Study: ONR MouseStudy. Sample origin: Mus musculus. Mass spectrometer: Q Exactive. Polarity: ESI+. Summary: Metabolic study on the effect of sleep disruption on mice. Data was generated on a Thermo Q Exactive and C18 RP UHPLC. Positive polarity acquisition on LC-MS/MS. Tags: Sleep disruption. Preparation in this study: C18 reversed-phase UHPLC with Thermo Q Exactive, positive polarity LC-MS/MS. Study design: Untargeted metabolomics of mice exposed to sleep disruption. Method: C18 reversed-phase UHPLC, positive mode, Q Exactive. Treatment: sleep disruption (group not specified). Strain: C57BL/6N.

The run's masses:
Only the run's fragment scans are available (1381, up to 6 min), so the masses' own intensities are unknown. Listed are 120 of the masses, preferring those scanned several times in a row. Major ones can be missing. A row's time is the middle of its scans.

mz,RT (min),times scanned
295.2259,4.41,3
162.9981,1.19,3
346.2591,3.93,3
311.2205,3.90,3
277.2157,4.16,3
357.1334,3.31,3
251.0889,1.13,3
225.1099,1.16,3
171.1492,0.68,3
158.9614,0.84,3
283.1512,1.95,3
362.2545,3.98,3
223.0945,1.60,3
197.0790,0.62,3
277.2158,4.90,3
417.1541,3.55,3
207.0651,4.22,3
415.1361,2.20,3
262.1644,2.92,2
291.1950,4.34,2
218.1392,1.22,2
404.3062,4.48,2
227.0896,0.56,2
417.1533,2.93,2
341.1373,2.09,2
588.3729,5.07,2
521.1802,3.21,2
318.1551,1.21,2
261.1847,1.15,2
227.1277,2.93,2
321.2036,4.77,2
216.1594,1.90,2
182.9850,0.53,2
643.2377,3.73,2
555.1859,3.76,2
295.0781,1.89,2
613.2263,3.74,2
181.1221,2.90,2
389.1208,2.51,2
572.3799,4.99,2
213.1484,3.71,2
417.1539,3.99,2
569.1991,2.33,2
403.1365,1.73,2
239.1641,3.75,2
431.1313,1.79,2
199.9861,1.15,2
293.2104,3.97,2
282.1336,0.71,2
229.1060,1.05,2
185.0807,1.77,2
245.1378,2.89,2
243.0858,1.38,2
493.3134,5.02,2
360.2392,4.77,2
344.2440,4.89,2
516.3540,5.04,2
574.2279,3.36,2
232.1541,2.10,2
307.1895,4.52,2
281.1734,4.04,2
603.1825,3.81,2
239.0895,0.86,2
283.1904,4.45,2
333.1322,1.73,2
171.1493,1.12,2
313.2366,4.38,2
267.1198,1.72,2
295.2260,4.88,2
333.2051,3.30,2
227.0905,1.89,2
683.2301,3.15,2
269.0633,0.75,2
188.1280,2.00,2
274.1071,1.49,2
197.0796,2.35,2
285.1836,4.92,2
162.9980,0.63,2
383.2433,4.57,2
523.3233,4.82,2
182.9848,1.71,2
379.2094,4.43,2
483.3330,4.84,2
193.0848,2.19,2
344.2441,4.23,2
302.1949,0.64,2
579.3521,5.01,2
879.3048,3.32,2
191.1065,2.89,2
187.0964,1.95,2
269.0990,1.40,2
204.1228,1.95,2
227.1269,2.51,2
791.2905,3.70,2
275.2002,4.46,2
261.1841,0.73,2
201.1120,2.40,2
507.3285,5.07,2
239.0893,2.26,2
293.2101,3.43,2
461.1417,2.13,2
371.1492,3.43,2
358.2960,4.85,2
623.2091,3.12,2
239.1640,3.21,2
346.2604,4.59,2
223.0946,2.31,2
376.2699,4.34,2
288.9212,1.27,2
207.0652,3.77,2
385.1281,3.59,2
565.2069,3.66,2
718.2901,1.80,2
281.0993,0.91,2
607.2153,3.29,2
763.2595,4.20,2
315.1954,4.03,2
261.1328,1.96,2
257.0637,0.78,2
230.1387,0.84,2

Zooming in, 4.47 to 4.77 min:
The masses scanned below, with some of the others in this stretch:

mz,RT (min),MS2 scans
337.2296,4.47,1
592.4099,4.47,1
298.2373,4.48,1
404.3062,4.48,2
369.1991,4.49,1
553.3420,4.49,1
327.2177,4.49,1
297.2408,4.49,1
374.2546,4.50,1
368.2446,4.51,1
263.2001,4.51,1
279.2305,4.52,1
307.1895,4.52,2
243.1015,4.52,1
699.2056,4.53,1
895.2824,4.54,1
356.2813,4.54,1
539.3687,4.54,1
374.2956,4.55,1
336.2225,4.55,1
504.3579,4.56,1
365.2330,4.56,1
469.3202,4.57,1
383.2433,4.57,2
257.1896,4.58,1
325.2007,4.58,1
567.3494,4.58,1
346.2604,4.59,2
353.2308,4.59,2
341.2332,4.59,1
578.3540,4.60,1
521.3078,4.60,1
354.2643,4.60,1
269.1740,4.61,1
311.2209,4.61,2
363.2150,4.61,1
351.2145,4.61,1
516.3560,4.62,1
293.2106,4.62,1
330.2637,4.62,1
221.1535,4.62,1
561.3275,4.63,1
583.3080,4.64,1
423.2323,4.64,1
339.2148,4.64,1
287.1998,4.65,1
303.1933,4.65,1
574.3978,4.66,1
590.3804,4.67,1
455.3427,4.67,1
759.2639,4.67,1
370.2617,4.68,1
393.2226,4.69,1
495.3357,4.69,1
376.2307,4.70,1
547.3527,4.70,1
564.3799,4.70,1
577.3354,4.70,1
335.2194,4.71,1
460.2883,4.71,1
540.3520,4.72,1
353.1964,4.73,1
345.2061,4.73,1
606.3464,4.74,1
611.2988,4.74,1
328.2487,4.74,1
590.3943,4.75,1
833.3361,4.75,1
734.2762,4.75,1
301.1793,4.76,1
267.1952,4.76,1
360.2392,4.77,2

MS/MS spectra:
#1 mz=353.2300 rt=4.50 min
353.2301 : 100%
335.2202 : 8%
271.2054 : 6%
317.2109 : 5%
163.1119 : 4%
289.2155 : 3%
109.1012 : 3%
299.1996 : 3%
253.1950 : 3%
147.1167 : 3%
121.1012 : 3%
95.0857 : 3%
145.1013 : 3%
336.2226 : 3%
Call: Ion formula C20H33O5+; adduct and structure open. This ion alone may not settle the call. Confidence 0.93.
Fragment ions: m/z 95.0857 C7H11+; m/z 109.1012 C8H13+; m/z 121.1012 C9H13+; m/z 145.1013 C11H13+; m/z 147.1167 C11H15+; m/z 163.1119 C11H15O+; m/z 253.1950 C19H25+; m/z 271.2054 C19H27O+; m/z 289.2155 C19H29O2+ (loss of CH2O2 + H2O); m/z 299.1996 C20H27O2+ (loss of 3 H2O); m/z 317.2109 C20H29O3+ (loss of 2 H2O); m/z 335.2202 C20H31O4+ (loss of H2O); m/z 353.2301 precursor

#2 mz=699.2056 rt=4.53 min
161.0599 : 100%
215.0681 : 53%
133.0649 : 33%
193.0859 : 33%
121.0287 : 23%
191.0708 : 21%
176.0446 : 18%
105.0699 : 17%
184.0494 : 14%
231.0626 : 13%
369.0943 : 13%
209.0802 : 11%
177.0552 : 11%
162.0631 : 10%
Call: [M+Na]+ of C36H36O13; a weak lead is COc1cc(C(O)C(COC(=O)c2ccc(O)cc2)Oc2c(OC)cc(C=CCOC(=O)c3ccc(O)cc3)cc2OC)cc(OC)c1O or something close to it. Confidence 0.51.
Structure candidates for C36H36O13 [M+Na]+, most likely first: COc1cc(C(O)C(COC(=O)c2ccc(O)cc2)Oc2c(OC)cc(C=CCOC(=O)c3ccc(O)cc3)cc2OC)cc(OC)c1O: 0.25; Quiquelignan f, COc1ccc(C(O)C(COC(=O)c2ccc(O)cc2)Oc2c(OC)cc(C=CCOC(=O)c3ccc(O)cc3)cc2OC)c(OC)c1O: 0.10; not listed: 0.65
Fragment ions: m/z 105.0699 C8H9+; m/z 121.0287 C7H5O2+; m/z 133.0649 C9H9O+; m/z 161.0599 C10H9O2+; m/z 176.0446 C8H9NaO3+•; m/z 177.0552 C10H9O3+; m/z 184.0494 C10H9NaO2+•; m/z 191.0708 C11H11O3+; m/z 193.0859 C11H13O3+; m/z 209.0802 C11H13O4+; m/z 215.0681 C11H12NaO3+; m/z 231.0626 C11H12NaO4+; m/z 369.0943 C18H18NaO7+

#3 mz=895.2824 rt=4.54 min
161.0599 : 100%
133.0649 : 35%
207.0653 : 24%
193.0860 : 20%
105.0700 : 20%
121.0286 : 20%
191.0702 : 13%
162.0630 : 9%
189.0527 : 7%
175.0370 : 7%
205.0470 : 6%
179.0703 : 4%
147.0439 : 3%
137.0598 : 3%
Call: Ion C46H48NaO17+, likely [M+Na]+ of C46H48O17; structure open. Confidence 0.86.
Fragment ions: m/z 105.0700 C8H9+; m/z 121.0286 C7H5O2+; m/z 133.0649 C9H9O+; m/z 161.0599 C10H9O2+; m/z 175.0370 C8H8NaO3+; m/z 179.0703 C10H11O3+; m/z 189.0527 C9H10NaO3+; m/z 191.0702 C11H11O3+; m/z 193.0860 C11H13O3+; m/z 205.0470 C9H10NaO4+; m/z 207.0653 C11H11O4+

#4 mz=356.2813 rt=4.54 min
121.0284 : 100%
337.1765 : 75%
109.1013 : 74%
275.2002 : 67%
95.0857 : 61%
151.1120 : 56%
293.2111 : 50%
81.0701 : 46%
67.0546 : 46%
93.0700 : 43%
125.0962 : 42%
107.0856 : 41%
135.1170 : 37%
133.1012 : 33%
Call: Ion formula C20H38NO4+; adduct and structure open. Confidence 0.95.
Fragment ions: m/z 67.0546 C5H7+; m/z 81.0701 C6H9+; m/z 93.0700 C7H9+; m/z 95.0857 C7H11+; m/z 107.0856 C8H11+; m/z 109.1013 C8H13+; m/z 121.0284 C7H5O2+; m/z 125.0962 C8H13O+; m/z 133.1012 C10H13+; m/z 135.1170 C10H15+; m/z 151.1120 C10H15O+; m/z 275.2002 C18H27O2+; m/z 293.2111 C18H29O3+

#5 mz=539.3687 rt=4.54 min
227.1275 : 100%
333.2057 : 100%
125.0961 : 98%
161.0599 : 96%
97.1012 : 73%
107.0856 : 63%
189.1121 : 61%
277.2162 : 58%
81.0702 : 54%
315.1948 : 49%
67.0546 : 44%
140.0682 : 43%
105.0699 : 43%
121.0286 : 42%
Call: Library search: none. Formula candidates: C29H51N2O7+, score 0.33. Low-mass fragments fit 107.0856 C8H11+, 105.0699 C8H9+, 97.1012 C7H13+, 81.0702 C6H9+, 67.0546 C5H7+.

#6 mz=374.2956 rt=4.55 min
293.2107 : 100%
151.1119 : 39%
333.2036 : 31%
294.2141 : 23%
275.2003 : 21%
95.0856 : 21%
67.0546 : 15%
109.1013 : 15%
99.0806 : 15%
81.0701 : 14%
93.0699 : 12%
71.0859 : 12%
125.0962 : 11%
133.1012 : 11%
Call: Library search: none. Formula: undetermined. Low-mass fragments fit 133.1012 C10H13+, 109.1013 C8H13+, 95.0856 C7H11+, 93.0699 C7H9+, 81.0701 C6H9+, 71.0859 C5H11+, 67.0546 C5H7+.

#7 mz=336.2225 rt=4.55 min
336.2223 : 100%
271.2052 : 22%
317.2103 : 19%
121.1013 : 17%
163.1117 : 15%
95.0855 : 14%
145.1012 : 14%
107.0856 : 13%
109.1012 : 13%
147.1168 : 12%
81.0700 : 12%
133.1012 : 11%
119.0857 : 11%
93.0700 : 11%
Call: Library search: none. Formula: undetermined. Low-mass fragments fit 147.1168 C11H15+, 145.1012 C11H13+, 133.1012 C10H13+, 121.1013 C9H13+, 119.0857 C9H11+, 109.1012 C8H13+, 107.0856 C8H11+, 95.0855 C7H11+, 93.0700 C7H9+, 81.0700 C6H9+.

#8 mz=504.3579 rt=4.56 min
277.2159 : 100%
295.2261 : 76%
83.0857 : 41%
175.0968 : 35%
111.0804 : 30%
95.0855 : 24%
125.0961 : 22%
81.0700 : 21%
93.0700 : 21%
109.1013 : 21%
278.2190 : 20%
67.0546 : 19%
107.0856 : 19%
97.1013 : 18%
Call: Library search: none. Formula: undetermined. Low-mass fragments fit 109.1013 C8H13+, 107.0856 C8H11+, 97.1013 C7H13+, 95.0855 C7H11+, 93.0700 C7H9+, 83.0857 C6H11+, 81.0700 C6H9+, 67.0546 C5H7+.

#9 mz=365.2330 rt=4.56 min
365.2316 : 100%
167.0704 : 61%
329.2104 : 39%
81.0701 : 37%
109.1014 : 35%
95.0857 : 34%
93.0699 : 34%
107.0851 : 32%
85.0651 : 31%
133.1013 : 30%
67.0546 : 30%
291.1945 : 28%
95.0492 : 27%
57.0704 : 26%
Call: Tentative composition C21H33O5+. Confidence 0.89.
Fragment ions: m/z 57.0704 C4H9+; m/z 67.0546 C5H7+; m/z 81.0701 C6H9+; m/z 85.0651 C5H9O+; m/z 93.0699 C7H9+; m/z 95.0492 C6H7O+; m/z 95.0857 C7H11+; m/z 107.0851 C8H11+; m/z 109.1014 C8H13+; m/z 133.1013 C10H13+; m/z 167.0704 C9H11O3+; m/z 291.1945 C18H27O3+ (loss of C3H6O2); m/z 329.2104 C21H29O3+ (loss of 2 H2O); m/z 365.2316 precursor

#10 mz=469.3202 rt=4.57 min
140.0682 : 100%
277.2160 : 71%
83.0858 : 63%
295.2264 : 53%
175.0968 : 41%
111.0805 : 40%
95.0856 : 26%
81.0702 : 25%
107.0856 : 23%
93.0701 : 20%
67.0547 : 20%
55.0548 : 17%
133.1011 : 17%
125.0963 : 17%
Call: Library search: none. Formula: undetermined. Low-mass fragments fit 133.1011 C10H13+, 107.0856 C8H11+, 95.0856 C7H11+, 93.0701 C7H9+, 83.0858 C6H11+, 81.0702 C6H9+, 67.0547 C5H7+, 55.0548 C4H7+.

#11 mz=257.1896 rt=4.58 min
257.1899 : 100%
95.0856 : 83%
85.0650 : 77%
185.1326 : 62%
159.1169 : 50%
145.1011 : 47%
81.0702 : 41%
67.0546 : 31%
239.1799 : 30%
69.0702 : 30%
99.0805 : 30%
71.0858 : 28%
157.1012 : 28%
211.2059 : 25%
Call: Ion formula C18H25O+; adduct and structure open. Confidence 1.00.
Fragment ions: m/z 67.0546 C5H7+; m/z 69.0702 C5H9+; m/z 71.0858 C5H11+; m/z 81.0702 C6H9+; m/z 85.0650 C5H9O+; m/z 95.0856 C7H11+; m/z 99.0805 C6H11O+; m/z 145.1011 C11H13+; m/z 157.1012 C12H13+; m/z 159.1169 C12H15+ (loss of C6H10O); m/z 185.1326 C14H17+ (loss of C4H8O); m/z 239.1799 C18H23+ (loss of H2O); m/z 257.1899 precursor

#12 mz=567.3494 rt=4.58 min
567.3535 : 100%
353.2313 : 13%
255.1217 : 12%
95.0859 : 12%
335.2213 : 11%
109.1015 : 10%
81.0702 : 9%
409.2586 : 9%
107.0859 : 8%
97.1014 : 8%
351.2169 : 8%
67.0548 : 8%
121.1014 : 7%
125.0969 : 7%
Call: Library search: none. Formula candidates: C31H51O9+, score 0.12. Low-mass fragments fit 125.0969 C8H13O+, 121.1014 C9H13+, 109.1015 C8H13+, 107.0859 C8H11+, 97.1014 C7H13+, 95.0859 C7H11+, 81.0702 C6H9+, 67.0548 C5H7+.

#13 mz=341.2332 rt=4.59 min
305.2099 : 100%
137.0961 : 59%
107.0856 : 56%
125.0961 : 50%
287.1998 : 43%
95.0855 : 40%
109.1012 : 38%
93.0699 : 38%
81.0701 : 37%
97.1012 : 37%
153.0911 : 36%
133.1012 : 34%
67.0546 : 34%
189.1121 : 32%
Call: Ion formula C19H33O5+; adduct and structure open. Confidence 0.93.
Fragment ions: m/z 67.0546 C5H7+; m/z 81.0701 C6H9+; m/z 93.0699 C7H9+; m/z 95.0855 C7H11+; m/z 97.1012 C7H13+; m/z 107.0856 C8H11+; m/z 109.1012 C8H13+; m/z 125.0961 C8H13O+; m/z 133.1012 C10H13+; m/z 137.0961 C9H13O+; m/z 153.0911 C9H13O2+; m/z 189.1121 C9H17O4+; m/z 287.1998 C19H27O2+ (loss of 3 H2O); m/z 305.2099 C19H29O3+ (loss of 2 H2O)

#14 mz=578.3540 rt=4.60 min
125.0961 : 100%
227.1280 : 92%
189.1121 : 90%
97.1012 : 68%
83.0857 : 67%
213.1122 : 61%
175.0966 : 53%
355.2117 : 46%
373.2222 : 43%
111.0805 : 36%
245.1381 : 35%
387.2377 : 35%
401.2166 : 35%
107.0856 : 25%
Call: Tentative composition C28H52NO11+.
Fragment ions: m/z 83.0857 C6H11+; m/z 97.1012 C7H13+; m/z 107.0856 C8H11+; m/z 111.0805 C7H11O+; m/z 125.0961 C8H13O+; m/z 175.0966 C8H15O4+; m/z 189.1121 C9H17O4+; m/z 213.1122 C11H17O4+; m/z 227.1280 C12H19O4+; m/z 245.1381 C12H21O5+; m/z 355.2117 C19H31O6+; m/z 373.2222 C19H33O7+; m/z 387.2377 C20H35O7+; m/z 401.2166 C20H33O8+

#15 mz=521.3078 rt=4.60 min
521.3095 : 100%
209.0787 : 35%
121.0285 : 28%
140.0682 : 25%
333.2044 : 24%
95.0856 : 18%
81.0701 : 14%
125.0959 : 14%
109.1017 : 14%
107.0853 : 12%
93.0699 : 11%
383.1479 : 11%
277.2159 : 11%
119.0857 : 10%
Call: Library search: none. Formula: undetermined. Low-mass fragments fit 119.0857 C9H11+, 109.1017 C8H13+, 107.0853 C8H11+, 95.0856 C7H11+, 93.0699 C7H9+, 81.0701 C6H9+.

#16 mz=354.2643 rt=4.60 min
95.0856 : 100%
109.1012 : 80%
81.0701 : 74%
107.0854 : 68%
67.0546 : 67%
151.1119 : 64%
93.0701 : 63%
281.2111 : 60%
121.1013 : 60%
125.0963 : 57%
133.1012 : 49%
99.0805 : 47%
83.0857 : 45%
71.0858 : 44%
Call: Ion formula C20H36NO4+; adduct and structure open. Confidence 0.99.
Fragment ions: m/z 67.0546 C5H7+; m/z 71.0858 C5H11+; m/z 81.0701 C6H9+; m/z 83.0857 C6H11+; m/z 93.0701 C7H9+; m/z 95.0856 C7H11+; m/z 99.0805 C6H11O+; m/z 107.0854 C8H11+; m/z 109.1012 C8H13+; m/z 121.1013 C9H13+; m/z 125.0963 C8H13O+; m/z 133.1012 C10H13+; m/z 151.1119 C10H15O+; m/z 281.2111 C17H29O3+ (loss of C3H7NO)

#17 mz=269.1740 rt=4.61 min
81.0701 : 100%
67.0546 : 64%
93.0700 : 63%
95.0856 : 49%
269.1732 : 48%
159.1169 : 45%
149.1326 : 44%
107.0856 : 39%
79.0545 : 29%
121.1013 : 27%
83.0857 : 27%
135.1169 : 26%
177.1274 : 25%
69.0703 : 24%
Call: Ion formula C15H25O4+; adduct and structure open. Confidence 1.00.
Fragment ions: m/z 67.0546 C5H7+; m/z 69.0703 C5H9+; m/z 79.0545 C6H7+; m/z 81.0701 C6H9+; m/z 83.0857 C6H11+; m/z 93.0700 C7H9+; m/z 95.0856 C7H11+; m/z 107.0856 C8H11+; m/z 121.1013 C9H13+; m/z 135.1169 C10H15+; m/z 149.1326 C11H17+; m/z 159.1169 C12H15+; m/z 177.1274 C12H17O+ (loss of C3H8O3); m/z 269.1732 precursor

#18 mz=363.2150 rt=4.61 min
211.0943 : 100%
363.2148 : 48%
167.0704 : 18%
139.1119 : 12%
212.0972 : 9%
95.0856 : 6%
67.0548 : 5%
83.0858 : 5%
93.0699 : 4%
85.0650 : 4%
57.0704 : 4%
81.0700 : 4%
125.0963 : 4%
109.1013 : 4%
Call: Tentative composition C16H31N2O7+. The call may need more than this one scan.

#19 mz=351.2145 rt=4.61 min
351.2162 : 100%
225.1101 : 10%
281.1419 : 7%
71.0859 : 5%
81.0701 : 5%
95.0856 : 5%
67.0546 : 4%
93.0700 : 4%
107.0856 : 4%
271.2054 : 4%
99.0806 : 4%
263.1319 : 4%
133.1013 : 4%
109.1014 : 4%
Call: Ion C18H32NaO5+, likely [M+Na]+ of C18H32O5; structure open. This ion alone may not settle the call. Confidence 0.90.
Fragment ions: m/z 67.0546 C5H7+; m/z 71.0859 C5H11+; m/z 81.0701 C6H9+; m/z 93.0700 C7H9+; m/z 95.0856 C7H11+; m/z 99.0806 C6H11O+; m/z 107.0856 C8H11+; m/z 109.1014 C8H13+; m/z 133.1013 C10H13+; m/z 225.1101 C10H18NaO4+; m/z 351.2162 precursor

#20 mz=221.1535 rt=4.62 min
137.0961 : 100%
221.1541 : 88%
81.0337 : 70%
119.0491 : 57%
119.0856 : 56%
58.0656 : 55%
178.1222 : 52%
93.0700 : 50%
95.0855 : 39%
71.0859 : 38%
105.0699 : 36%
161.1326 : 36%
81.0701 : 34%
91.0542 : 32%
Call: Ion formula C14H21O2+; adduct and structure open. Confidence 0.99.
Fragment ions: m/z 71.0859 C5H11+; m/z 81.0337 C5H5O+; m/z 81.0701 C6H9+; m/z 91.0542 C7H7+; m/z 93.0700 C7H9+; m/z 95.0855 C7H11+; m/z 105.0699 C8H9+; m/z 119.0491 C8H7O+; m/z 119.0856 C9H11+; m/z 137.0961 C9H13O+ (loss of C5H8O); m/z 161.1326 C12H17+ (loss of C2H4O2); m/z 221.1541 precursor

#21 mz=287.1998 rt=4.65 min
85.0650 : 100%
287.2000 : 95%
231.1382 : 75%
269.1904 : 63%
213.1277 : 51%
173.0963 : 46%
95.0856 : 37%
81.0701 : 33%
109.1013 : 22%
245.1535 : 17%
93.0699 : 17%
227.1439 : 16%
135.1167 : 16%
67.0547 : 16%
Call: Ion formula C19H27O2+; adduct and structure open. Confidence 0.99.
Fragment ions: m/z 67.0547 C5H7+; m/z 81.0701 C6H9+; m/z 85.0650 C5H9O+; m/z 93.0699 C7H9+; m/z 95.0856 C7H11+; m/z 109.1013 C8H13+; m/z 135.1167 C10H15+; m/z 173.0963 C12H13O+; m/z 213.1277 C15H17O+ (loss of C4H10O); m/z 227.1439 C16H19O+ (loss of C3H8O); m/z 231.1382 C15H19O2+ (loss of C4H8); m/z 245.1535 C16H21O2+ (loss of C3H6); m/z 269.1904 C19H25O+ (loss of H2O); m/z 287.2000 precursor

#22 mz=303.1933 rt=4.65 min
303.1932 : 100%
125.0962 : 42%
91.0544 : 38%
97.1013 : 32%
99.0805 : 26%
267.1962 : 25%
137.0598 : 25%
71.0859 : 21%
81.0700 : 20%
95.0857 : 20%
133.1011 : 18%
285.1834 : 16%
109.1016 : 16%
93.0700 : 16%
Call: Tentative composition C19H27O3+. This scan alone may not settle the call. Confidence 0.87.
Fragment ions: m/z 71.0859 C5H11+; m/z 81.0700 C6H9+; m/z 91.0544 C7H7+; m/z 93.0700 C7H9+; m/z 95.0857 C7H11+; m/z 97.1013 C7H13+; m/z 99.0805 C6H11O+; m/z 109.1016 C8H13+; m/z 125.0962 C8H13O+; m/z 133.1011 C10H13+; m/z 137.0598 C8H9O2+; m/z 285.1834 C19H25O2+ (loss of H2O); m/z 303.1932 precursor

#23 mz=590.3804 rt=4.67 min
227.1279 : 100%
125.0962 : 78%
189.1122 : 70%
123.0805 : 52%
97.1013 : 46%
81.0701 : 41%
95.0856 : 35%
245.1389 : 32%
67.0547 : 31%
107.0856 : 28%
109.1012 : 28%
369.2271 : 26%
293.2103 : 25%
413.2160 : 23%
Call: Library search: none. Formula candidates: C30H57NO8P+, score 0.30. Low-mass fragments fit 109.1012 C8H13+, 107.0856 C8H11+, 97.1013 C7H13+, 95.0856 C7H11+, 81.0701 C6H9+, 67.0547 C5H7+.

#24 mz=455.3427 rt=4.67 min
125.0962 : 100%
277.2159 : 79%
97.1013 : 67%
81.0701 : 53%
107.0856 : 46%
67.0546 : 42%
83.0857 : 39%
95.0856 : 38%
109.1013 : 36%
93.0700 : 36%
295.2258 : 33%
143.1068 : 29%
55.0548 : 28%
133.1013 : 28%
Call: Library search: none. Formula: undetermined. Low-mass fragments fit 133.1013 C10H13+, 109.1013 C8H13+, 107.0856 C8H11+, 97.1013 C7H13+, 95.0856 C7H11+, 93.0700 C7H9+, 83.0857 C6H11+, 81.0701 C6H9+, 67.0546 C5H7+, 55.0548 C4H7+.

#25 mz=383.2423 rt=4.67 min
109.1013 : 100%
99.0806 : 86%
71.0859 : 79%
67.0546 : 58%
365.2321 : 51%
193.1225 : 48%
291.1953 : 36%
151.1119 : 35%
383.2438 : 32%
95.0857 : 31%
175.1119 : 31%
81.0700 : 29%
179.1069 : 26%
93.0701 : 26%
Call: Tentative composition C21H35O6+. This ion alone may not settle the call. Confidence 0.55.
Fragment ions: m/z 67.0546 C5H7+; m/z 71.0859 C5H11+; m/z 81.0700 C6H9+; m/z 93.0701 C7H9+; m/z 95.0857 C7H11+; m/z 99.0806 C6H11O+; m/z 109.1013 C8H13+; m/z 151.1119 C10H15O+; m/z 175.1119 C12H15O+; m/z 179.1069 C11H15O2+; m/z 193.1225 C12H17O2+; m/z 291.1953 C18H27O3+ (loss of C3H8O3); m/z 365.2321 C21H33O5+ (loss of H2O); m/z 383.2438 precursor

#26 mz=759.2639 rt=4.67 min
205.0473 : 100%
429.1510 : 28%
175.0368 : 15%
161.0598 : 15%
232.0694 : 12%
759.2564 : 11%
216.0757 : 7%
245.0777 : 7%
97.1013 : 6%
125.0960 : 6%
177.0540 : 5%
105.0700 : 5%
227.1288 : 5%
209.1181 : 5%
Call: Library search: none. Formula: undetermined. Low-mass fragments fit 105.0700 C8H9+, 97.1013 C7H13+.

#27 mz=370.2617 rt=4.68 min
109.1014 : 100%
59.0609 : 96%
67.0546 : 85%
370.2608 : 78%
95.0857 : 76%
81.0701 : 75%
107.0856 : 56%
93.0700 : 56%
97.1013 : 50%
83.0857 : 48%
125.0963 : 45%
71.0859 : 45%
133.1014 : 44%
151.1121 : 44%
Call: Tentative composition C20H36NO5+. Confidence 0.75.
Fragment ions: m/z 67.0546 C5H7+; m/z 71.0859 C5H11+; m/z 81.0701 C6H9+; m/z 83.0857 C6H11+; m/z 93.0700 C7H9+; m/z 95.0857 C7H11+; m/z 97.1013 C7H13+; m/z 107.0856 C8H11+; m/z 109.1014 C8H13+; m/z 125.0963 C8H13O+; m/z 133.1014 C10H13+; m/z 151.1121 C10H15O+; m/z 370.2608 precursor

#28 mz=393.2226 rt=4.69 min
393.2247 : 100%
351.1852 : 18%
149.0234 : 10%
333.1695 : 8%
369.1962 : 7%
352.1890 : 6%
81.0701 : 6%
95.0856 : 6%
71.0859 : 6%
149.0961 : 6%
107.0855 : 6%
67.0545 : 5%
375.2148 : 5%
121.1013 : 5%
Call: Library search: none. Formula: undetermined. Low-mass fragments fit 121.1013 C9H13+, 107.0855 C8H11+, 95.0856 C7H11+, 81.0701 C6H9+, 71.0859 C5H11+, 67.0545 C5H7+.

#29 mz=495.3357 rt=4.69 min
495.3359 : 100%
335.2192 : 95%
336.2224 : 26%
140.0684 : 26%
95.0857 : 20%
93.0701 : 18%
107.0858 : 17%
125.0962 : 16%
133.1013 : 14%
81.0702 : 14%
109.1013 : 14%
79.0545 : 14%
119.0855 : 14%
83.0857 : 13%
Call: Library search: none. Formula: undetermined. Low-mass fragments fit 133.1013 C10H13+, 119.0855 C9H11+, 109.1013 C8H13+, 107.0858 C8H11+, 95.0857 C7H11+, 93.0701 C7H9+, 83.0857 C6H11+, 81.0702 C6H9+, 79.0545 C6H7+.

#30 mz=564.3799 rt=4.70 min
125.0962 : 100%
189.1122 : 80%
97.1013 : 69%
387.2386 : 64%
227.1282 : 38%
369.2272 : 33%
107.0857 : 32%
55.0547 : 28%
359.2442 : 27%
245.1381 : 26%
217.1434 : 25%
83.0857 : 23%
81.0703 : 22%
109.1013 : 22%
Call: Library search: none. Formula: undetermined. Low-mass fragments fit 109.1013 C8H13+, 107.0857 C8H11+, 97.1013 C7H13+, 83.0857 C6H11+, 81.0703 C6H9+, 55.0547 C4H7+.

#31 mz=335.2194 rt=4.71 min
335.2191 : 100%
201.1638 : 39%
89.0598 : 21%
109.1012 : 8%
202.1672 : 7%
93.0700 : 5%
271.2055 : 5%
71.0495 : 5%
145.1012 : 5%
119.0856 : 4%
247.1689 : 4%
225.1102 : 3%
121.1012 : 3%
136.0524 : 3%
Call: Ion C20H31O4+, likely [M+H]+ of C20H30O4; structure open. Confidence 0.95.
Structure candidates for C20H30O4 [M+H]+, most likely first: CC(C)C1(O)C=C2C(=O)CC3C(C)(C(=O)O)CCCC3(C)C2CC1: 0.08; CC1(C(=O)O)CCCC2(C)C3CC4OC(C)(C)C4(O)C=C3CCC12: 0.04; not listed: 0.88
Fragment ions: m/z 71.0495 C4H7O+; m/z 93.0700 C7H9+; m/z 109.1012 C8H13+; m/z 119.0856 C9H11+; m/z 121.1012 C9H13+; m/z 145.1012 C11H13+; m/z 201.1638 C15H21+; m/z 247.1689 C16H23O2+ (loss of C4H8O2); m/z 271.2055 C19H27O+ (loss of CH2O2 + H2O); m/z 335.2191 precursor

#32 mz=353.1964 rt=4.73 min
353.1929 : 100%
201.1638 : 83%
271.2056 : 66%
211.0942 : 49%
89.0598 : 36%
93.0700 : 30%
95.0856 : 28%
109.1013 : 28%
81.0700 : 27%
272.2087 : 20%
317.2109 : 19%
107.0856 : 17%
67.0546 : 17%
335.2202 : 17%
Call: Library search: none. Formula: undetermined. Low-mass fragments fit 109.1013 C8H13+, 107.0856 C8H11+, 95.0856 C7H11+, 93.0700 C7H9+, 89.0598 C4H9O2+, 81.0700 C6H9+, 67.0546 C5H7+.

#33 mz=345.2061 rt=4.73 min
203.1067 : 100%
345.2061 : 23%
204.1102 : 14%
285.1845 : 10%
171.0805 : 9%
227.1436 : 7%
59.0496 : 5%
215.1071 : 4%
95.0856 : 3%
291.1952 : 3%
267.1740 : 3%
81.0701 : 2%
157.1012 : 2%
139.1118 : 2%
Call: Ion C21H29O4+, likely [M+H]+ of C21H28O4; structure open. Confidence 0.94. Class: Prenol lipids.
Structure candidates for C21H28O4 [M+H]+, most likely first: Methyl 15-hydroxy-7-oxodehydroabietate, COC(=O)C1(C)CCCC2(C)c3ccc(C(C)(C)O)cc3C(=O)CC12: 0.38; COC(=O)C1(C)CCCC2(C)c3cc(OC)c(C(C)=O)cc3CCC12: 0.27; COC(=O)C1(C)CCCC2(C)c3cc(O)c(C(C)C)cc3C(=O)CC12: 0.05; not listed: 0.30
Fragment ions: m/z 59.0496 C3H7O+; m/z 171.0805 C12H11O+; m/z 203.1067 C13H15O2+; m/z 215.1071 C14H15O2+; m/z 227.1436 C16H19O+; m/z 285.1845 C19H25O2+ (loss of C2H4O2); m/z 345.2061 precursor

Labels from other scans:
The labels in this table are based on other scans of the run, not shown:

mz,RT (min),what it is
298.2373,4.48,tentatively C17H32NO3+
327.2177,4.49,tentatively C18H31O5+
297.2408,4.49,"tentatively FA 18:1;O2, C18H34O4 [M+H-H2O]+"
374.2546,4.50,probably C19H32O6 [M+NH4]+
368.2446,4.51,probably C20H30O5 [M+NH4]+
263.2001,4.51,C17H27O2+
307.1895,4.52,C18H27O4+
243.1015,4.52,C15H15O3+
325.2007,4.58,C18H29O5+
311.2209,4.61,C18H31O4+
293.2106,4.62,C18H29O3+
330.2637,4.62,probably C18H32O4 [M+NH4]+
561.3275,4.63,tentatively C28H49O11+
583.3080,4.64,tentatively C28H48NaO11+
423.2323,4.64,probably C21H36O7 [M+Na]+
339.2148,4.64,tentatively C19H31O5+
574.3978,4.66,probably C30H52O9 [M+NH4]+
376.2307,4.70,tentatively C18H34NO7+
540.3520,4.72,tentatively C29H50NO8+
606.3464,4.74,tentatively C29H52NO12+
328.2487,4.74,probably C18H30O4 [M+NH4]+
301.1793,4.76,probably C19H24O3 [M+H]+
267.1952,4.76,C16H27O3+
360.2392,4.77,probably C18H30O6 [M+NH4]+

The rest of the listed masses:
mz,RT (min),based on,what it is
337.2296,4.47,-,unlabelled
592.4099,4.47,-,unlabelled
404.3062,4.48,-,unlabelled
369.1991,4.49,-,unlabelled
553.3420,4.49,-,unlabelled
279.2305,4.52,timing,probably [M+H-2H2O]+ of the molecule that gives 297.2408 (tentatively FA 18:1;O2)
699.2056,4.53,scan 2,"tentatively COc1cc(C(O)C(COC(=O)c2ccc(O)cc2)Oc2c(OC)cc(C=CCOC(=O)c3ccc(O)cc3)cc2OC)cc(OC)c1O or an isomer, C36H36O13 [M+Na]+"
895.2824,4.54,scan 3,probably C46H48O17 [M+Na]+
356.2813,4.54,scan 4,C20H38NO4+
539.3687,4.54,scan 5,unlabelled
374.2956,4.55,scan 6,unlabelled
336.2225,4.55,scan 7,unlabelled
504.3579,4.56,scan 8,unlabelled
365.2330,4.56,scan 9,tentatively C21H33O5+
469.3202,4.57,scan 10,unlabelled
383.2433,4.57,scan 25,tentatively C21H35O6+
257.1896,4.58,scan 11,C18H25O+
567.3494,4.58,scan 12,unlabelled
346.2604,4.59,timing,probably [M+NH4]+ of the molecule that gives 351.2145 (C18H32O5)
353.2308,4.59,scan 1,probably C20H33O5+
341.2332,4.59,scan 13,C19H33O5+
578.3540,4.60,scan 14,tentatively C28H52NO11+
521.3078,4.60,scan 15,unlabelled
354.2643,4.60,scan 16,C20H36NO4+
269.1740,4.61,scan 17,C15H25O4+
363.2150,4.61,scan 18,tentatively C16H31N2O7+
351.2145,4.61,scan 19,probably C18H32O5 [M+Na]+
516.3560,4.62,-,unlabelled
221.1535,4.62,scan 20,C14H21O2+
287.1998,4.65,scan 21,C19H27O2+
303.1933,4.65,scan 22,tentatively C19H27O3+
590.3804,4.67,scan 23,unlabelled
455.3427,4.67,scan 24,unlabelled
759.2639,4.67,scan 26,unlabelled
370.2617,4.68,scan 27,tentatively C20H36NO5+
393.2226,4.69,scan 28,unlabelled
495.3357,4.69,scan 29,unlabelled
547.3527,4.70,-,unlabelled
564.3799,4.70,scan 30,unlabelled
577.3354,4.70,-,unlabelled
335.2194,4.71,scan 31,probably C20H30O4 [M+H]+
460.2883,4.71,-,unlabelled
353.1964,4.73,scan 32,unlabelled
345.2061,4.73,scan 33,probably C21H28O4 [M+H]+
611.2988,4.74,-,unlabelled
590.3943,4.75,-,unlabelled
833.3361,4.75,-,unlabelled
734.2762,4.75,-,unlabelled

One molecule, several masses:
- At 4.49 min, 2 masses probably come from one molecule, tentatively FA 18:1;O2 (C18H34O4): 297.2408 [M+H-H2O]+ and 279.2305 [M+H-2H2O]+.
- At 4.61 min, 2 masses probably come from one molecule, C18H32O5: 351.2145 [M+Na]+ and 346.2604 [M+NH4]+.